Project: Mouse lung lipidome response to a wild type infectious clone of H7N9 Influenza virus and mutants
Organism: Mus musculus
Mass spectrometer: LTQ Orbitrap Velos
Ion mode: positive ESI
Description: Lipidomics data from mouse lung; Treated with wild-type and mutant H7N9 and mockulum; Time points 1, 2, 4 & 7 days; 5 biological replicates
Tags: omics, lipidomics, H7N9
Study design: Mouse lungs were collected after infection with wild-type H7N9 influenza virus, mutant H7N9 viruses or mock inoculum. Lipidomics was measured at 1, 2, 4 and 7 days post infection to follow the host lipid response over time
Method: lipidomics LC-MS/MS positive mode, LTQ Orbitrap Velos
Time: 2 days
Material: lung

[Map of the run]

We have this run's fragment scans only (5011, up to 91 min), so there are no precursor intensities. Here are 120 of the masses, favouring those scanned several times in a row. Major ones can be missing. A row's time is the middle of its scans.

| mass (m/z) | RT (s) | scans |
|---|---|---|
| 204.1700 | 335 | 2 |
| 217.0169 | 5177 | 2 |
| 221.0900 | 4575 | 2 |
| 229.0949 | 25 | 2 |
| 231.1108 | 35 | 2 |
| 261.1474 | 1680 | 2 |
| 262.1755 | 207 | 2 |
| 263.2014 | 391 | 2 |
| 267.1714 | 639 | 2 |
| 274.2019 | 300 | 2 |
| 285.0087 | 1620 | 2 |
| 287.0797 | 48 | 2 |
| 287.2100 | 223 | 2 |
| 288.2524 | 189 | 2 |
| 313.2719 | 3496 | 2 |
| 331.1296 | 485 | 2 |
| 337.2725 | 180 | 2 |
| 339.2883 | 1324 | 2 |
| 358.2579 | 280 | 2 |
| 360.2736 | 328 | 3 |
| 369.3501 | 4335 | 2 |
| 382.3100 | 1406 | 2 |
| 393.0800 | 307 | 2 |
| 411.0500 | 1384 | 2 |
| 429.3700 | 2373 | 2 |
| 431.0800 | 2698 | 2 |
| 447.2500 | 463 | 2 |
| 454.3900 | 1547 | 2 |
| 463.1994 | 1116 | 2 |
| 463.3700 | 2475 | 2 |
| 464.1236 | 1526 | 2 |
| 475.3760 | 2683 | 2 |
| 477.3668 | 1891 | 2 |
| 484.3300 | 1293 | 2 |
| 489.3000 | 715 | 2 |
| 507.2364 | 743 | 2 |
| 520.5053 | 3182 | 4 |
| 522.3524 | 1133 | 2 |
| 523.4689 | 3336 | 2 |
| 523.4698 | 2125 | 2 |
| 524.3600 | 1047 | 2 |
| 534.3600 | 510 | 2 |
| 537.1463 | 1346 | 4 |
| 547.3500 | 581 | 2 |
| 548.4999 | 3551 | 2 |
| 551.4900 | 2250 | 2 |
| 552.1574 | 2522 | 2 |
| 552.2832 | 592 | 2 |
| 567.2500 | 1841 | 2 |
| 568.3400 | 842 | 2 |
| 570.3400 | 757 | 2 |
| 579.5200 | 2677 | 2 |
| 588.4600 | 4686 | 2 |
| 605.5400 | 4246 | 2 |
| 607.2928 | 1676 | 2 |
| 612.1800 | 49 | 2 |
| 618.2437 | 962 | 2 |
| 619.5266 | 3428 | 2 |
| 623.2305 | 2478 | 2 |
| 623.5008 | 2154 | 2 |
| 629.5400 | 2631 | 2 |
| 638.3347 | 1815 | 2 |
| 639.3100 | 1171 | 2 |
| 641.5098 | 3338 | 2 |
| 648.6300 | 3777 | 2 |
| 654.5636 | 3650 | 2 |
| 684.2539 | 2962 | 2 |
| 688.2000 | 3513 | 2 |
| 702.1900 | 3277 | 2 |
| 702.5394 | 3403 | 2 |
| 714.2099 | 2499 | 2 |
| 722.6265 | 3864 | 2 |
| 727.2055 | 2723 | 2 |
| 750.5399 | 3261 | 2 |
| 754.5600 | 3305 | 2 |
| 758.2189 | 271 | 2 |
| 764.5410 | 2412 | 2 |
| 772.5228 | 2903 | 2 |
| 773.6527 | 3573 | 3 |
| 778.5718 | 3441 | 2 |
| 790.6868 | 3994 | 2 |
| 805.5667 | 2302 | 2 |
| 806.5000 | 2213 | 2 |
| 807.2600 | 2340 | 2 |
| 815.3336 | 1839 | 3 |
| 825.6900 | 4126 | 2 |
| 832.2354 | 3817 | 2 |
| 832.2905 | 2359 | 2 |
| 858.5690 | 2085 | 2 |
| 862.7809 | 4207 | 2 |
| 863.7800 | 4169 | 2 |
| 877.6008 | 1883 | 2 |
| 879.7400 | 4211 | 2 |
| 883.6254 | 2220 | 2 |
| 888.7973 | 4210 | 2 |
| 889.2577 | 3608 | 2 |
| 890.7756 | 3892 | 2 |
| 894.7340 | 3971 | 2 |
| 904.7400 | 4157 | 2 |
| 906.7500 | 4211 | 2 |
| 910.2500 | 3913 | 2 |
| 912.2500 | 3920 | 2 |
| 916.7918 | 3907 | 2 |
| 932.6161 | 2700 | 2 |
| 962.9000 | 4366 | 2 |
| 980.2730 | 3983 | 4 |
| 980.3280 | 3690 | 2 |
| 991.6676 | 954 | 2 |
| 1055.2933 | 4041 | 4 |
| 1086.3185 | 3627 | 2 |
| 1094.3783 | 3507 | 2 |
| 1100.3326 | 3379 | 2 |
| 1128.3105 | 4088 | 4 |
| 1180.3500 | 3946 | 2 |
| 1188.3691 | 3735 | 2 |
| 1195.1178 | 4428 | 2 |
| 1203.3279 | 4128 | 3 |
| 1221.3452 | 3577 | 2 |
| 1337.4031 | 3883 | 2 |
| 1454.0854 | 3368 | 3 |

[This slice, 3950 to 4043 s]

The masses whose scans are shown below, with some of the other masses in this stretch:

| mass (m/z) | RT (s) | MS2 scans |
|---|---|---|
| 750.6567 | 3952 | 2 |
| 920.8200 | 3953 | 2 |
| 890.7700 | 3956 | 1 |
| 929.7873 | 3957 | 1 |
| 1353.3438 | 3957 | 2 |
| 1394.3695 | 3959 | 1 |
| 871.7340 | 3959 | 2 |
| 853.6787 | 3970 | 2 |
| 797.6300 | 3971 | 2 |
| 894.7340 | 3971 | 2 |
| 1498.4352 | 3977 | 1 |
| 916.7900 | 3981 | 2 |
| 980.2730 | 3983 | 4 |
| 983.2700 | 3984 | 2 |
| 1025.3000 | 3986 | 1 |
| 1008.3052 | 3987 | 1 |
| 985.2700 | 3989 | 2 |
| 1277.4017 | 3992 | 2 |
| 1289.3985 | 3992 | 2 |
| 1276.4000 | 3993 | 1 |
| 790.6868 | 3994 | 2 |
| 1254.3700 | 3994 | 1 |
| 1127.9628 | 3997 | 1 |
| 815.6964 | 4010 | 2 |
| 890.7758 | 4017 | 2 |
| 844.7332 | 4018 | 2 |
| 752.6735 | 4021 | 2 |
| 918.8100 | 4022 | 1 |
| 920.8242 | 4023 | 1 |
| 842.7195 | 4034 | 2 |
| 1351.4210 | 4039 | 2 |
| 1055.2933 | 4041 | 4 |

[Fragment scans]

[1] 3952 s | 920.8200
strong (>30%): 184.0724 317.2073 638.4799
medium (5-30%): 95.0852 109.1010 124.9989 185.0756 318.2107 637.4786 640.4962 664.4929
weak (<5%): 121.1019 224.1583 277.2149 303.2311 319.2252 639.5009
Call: By mass alone: 109.1010 C8H13+, 95.0852 C7H11+.

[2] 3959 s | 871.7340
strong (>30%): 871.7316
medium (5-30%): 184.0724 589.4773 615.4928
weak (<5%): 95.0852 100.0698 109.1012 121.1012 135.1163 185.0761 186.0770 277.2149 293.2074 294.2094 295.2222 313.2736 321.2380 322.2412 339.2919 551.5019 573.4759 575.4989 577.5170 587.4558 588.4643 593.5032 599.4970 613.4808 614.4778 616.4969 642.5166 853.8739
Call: By mass alone: 109.1012 C8H13+, 95.0852 C7H11+.

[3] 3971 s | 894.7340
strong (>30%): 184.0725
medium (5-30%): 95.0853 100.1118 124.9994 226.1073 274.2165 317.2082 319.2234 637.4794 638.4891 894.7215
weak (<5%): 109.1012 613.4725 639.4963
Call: By mass alone: 100.1118 C6H14N+, 95.0853 C7H11+.

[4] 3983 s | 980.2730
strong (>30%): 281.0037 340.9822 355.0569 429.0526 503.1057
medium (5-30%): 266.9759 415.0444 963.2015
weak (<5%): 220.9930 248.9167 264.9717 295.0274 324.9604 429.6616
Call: Reads as siloxane background ion. This scan alone may not settle the call. (p = 0.93)

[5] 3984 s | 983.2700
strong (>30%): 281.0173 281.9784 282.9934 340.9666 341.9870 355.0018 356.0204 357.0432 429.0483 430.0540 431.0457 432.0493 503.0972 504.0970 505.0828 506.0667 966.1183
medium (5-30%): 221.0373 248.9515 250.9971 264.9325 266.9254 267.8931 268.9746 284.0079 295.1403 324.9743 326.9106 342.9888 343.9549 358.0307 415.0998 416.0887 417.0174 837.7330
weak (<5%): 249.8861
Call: Reads as siloxane background ion. This scan alone may not settle the call. (p = 0.93)

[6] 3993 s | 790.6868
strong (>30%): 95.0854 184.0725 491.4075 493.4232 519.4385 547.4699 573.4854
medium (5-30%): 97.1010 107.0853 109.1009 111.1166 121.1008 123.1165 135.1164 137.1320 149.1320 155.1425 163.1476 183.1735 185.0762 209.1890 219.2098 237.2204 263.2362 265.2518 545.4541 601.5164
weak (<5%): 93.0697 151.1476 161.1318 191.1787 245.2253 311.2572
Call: triacylglycerol; TG 46:3; C49H88O6; [M+NH4]+.
Annotated peaks:
93.0697: C7H9+
95.0854: C7H11+
97.1010: C7H13+
107.0853: C8H11+
109.1009: C8H13+
111.1166: C8H15+
121.1008: C9H13+
123.1165: C9H15+
135.1164: C10H15+
137.1320: C10H17+
149.1320: C11H17+
155.1425: C10H19O+
163.1476: C12H19+
183.1735: C12H23O+
209.1890: C14H25O+
219.2098: C16H27+
237.2204: C16H29O+
245.2253: C18H29+
263.2362: C18H31O+
265.2518: C18H33O+
491.4075: C31H55O4+
493.4232: C31H57O4+
519.4385: C33H59O4+
545.4541: C35H61O4+
547.4699: C35H63O4+
573.4854: C37H65O4+
601.5164: C39H69O4+

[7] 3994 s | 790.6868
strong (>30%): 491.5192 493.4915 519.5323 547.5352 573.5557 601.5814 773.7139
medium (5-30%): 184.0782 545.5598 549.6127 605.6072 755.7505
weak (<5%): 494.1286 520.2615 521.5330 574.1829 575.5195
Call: Ion formula C49H92NO6+; adduct and structure open. This scan alone may not settle the call.

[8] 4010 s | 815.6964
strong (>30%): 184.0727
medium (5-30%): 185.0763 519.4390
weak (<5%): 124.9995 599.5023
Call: [M+H]+ of SM 42:1;O2, C47H95N2O6P (rule-based lipid annotation).
Annotated peaks:
184.0727: C5H15NO4P+

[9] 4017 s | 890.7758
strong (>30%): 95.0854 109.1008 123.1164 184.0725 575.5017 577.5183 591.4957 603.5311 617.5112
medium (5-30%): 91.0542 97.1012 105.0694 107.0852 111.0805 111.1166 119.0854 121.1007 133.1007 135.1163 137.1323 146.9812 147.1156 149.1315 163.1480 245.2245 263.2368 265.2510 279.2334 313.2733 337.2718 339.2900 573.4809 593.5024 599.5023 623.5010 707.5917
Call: By mass alone: 163.1480 C12H19+, 149.1315 C11H17+, 147.1156 C11H15+, 137.1323 C10H17+, 135.1163 C10H15+, 133.1007 C10H13+, 123.1164 C9H15+, 121.1007 C9H13+, 119.0854 C9H11+, 111.1166 C8H15+, 111.0805 C7H11O+, 109.1008 C8H13+, 107.0852 C8H11+, 105.0694 C8H9+, 97.1012 C7H13+, 95.0854 C7H11+, 91.0542 C7H7+. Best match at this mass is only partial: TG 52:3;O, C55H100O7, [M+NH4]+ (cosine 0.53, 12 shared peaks).

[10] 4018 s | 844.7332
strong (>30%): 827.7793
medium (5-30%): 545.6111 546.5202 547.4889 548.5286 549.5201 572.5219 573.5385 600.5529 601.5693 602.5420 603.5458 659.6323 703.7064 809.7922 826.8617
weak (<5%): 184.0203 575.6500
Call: Ion formula probably C53H98NO6+. Much of the strong signal is not assigned to this ion.

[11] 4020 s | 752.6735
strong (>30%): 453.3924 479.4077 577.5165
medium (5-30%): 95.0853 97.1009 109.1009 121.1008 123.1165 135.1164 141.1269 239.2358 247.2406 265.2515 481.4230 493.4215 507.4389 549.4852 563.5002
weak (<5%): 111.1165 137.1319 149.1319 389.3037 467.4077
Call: [M+NH4]+ of TG 43:1, C46H86O6 (rule-based lipid annotation).
Annotated peaks:
95.0853: C7H11+
97.1009: C7H13+
109.1009: C8H13+
111.1165: C8H15+
121.1008: C9H13+
123.1165: C9H15+
135.1164: C10H15+
137.1319: C10H17+
141.1269: C9H17O+
239.2358: C16H31O+
247.2406: C18H31+
265.2515: C18H33O+
389.3037: C25H41O3+
453.3924: C28H53O4+
479.4077: C30H55O4+
481.4230: C30H57O4+
493.4215: C31H57O4+
507.4389: C32H59O4+
549.4852: C35H65O4+
563.5002: C36H67O4+
577.5165: C37H69O4+

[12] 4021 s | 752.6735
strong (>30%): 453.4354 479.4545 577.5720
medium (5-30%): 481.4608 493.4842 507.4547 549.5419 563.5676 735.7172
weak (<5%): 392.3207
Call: Ion formula C46H90NO6+; adduct and structure open. This scan alone may not settle the call.

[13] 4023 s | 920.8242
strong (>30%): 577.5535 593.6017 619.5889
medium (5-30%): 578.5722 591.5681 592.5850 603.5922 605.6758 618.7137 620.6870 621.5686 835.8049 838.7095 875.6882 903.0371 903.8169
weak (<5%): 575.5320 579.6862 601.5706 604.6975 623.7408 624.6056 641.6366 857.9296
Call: Ion formula probably C57H110NO7+. (p = 0.54).
Annotated peaks:
577.5535: C38H73O3+
591.5681: C39H75O3+
835.8049: C54H107O5+

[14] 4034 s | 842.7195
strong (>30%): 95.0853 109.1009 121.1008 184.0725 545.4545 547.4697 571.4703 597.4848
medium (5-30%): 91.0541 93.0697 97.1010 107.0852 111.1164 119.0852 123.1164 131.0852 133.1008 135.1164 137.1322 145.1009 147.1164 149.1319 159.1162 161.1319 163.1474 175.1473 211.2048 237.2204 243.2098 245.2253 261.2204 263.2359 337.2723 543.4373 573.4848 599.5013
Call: triacylglycerol; TG 50:5; C53H92O6; [M+NH4]+.
Annotated peaks:
91.0541: C7H7+
93.0697: C7H9+
95.0853: C7H11+
97.1010: C7H13+
107.0852: C8H11+
109.1009: C8H13+
111.1164: C8H15+
119.0852: C9H11+
121.1008: C9H13+
123.1164: C9H15+
131.0852: C10H11+
133.1008: C10H13+
135.1164: C10H15+
137.1322: C10H17+
145.1009: C11H13+
147.1164: C11H15+
149.1319: C11H17+
159.1162: C12H15+
161.1319: C12H17+
163.1474: C12H19+
175.1473: C13H19+
211.2048: C14H27O+
237.2204: C16H29O+
243.2098: C18H27+
245.2253: C18H29+
261.2204: C18H29O+
263.2359: C18H31O+
337.2723: C21H37O3+
543.4373: C35H59O4+
545.4545: C35H61O4+
547.4697: C35H63O4+
571.4703: C37H63O4+
573.4848: C37H65O4+
597.4848: C39H65O4+
599.5013: C39H67O4+

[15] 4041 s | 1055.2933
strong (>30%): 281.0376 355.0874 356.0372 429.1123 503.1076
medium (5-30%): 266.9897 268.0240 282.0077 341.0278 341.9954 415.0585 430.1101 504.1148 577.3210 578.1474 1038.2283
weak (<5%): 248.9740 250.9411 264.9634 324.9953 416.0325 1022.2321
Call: Reads as siloxane background ion. This scan alone may not settle the call. (p = 0.93)

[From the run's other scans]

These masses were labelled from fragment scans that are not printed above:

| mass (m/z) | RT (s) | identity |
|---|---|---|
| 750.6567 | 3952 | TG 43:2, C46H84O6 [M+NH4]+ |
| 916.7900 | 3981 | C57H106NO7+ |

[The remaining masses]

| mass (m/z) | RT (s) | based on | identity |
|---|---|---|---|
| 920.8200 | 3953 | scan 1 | unlabelled |
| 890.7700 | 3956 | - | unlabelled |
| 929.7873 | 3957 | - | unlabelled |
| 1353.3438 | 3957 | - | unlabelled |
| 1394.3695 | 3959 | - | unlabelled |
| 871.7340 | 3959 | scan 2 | unlabelled |
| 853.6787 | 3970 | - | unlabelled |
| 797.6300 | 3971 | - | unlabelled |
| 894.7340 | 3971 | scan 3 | unlabelled |
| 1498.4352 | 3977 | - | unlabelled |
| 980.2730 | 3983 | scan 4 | probably a siloxane background ion |
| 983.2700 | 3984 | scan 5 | probably a siloxane background ion |
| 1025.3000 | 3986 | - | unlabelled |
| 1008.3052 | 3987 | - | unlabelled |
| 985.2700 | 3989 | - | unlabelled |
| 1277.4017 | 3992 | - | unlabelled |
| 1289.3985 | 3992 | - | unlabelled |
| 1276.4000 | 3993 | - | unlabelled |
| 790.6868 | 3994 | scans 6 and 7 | TG 46:3, C49H88O6 [M+NH4]+ |
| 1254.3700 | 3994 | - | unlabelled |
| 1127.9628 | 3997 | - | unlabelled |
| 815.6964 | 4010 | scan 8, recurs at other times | SM 42:1;O2, C47H95N2O6P [M+H]+ (perhaps background, or a peak's tail) |
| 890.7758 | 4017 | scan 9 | unlabelled |
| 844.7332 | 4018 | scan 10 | tentatively C53H98NO6+ (the spectrum may be mixed) |
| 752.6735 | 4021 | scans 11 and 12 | TG 43:1, C46H86O6 [M+NH4]+ |
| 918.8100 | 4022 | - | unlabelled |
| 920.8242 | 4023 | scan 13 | tentatively C57H110NO7+ |
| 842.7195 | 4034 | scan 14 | TG 50:5, C53H92O6 [M+NH4]+ |
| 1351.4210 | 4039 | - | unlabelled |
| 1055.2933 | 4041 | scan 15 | probably a siloxane background ion |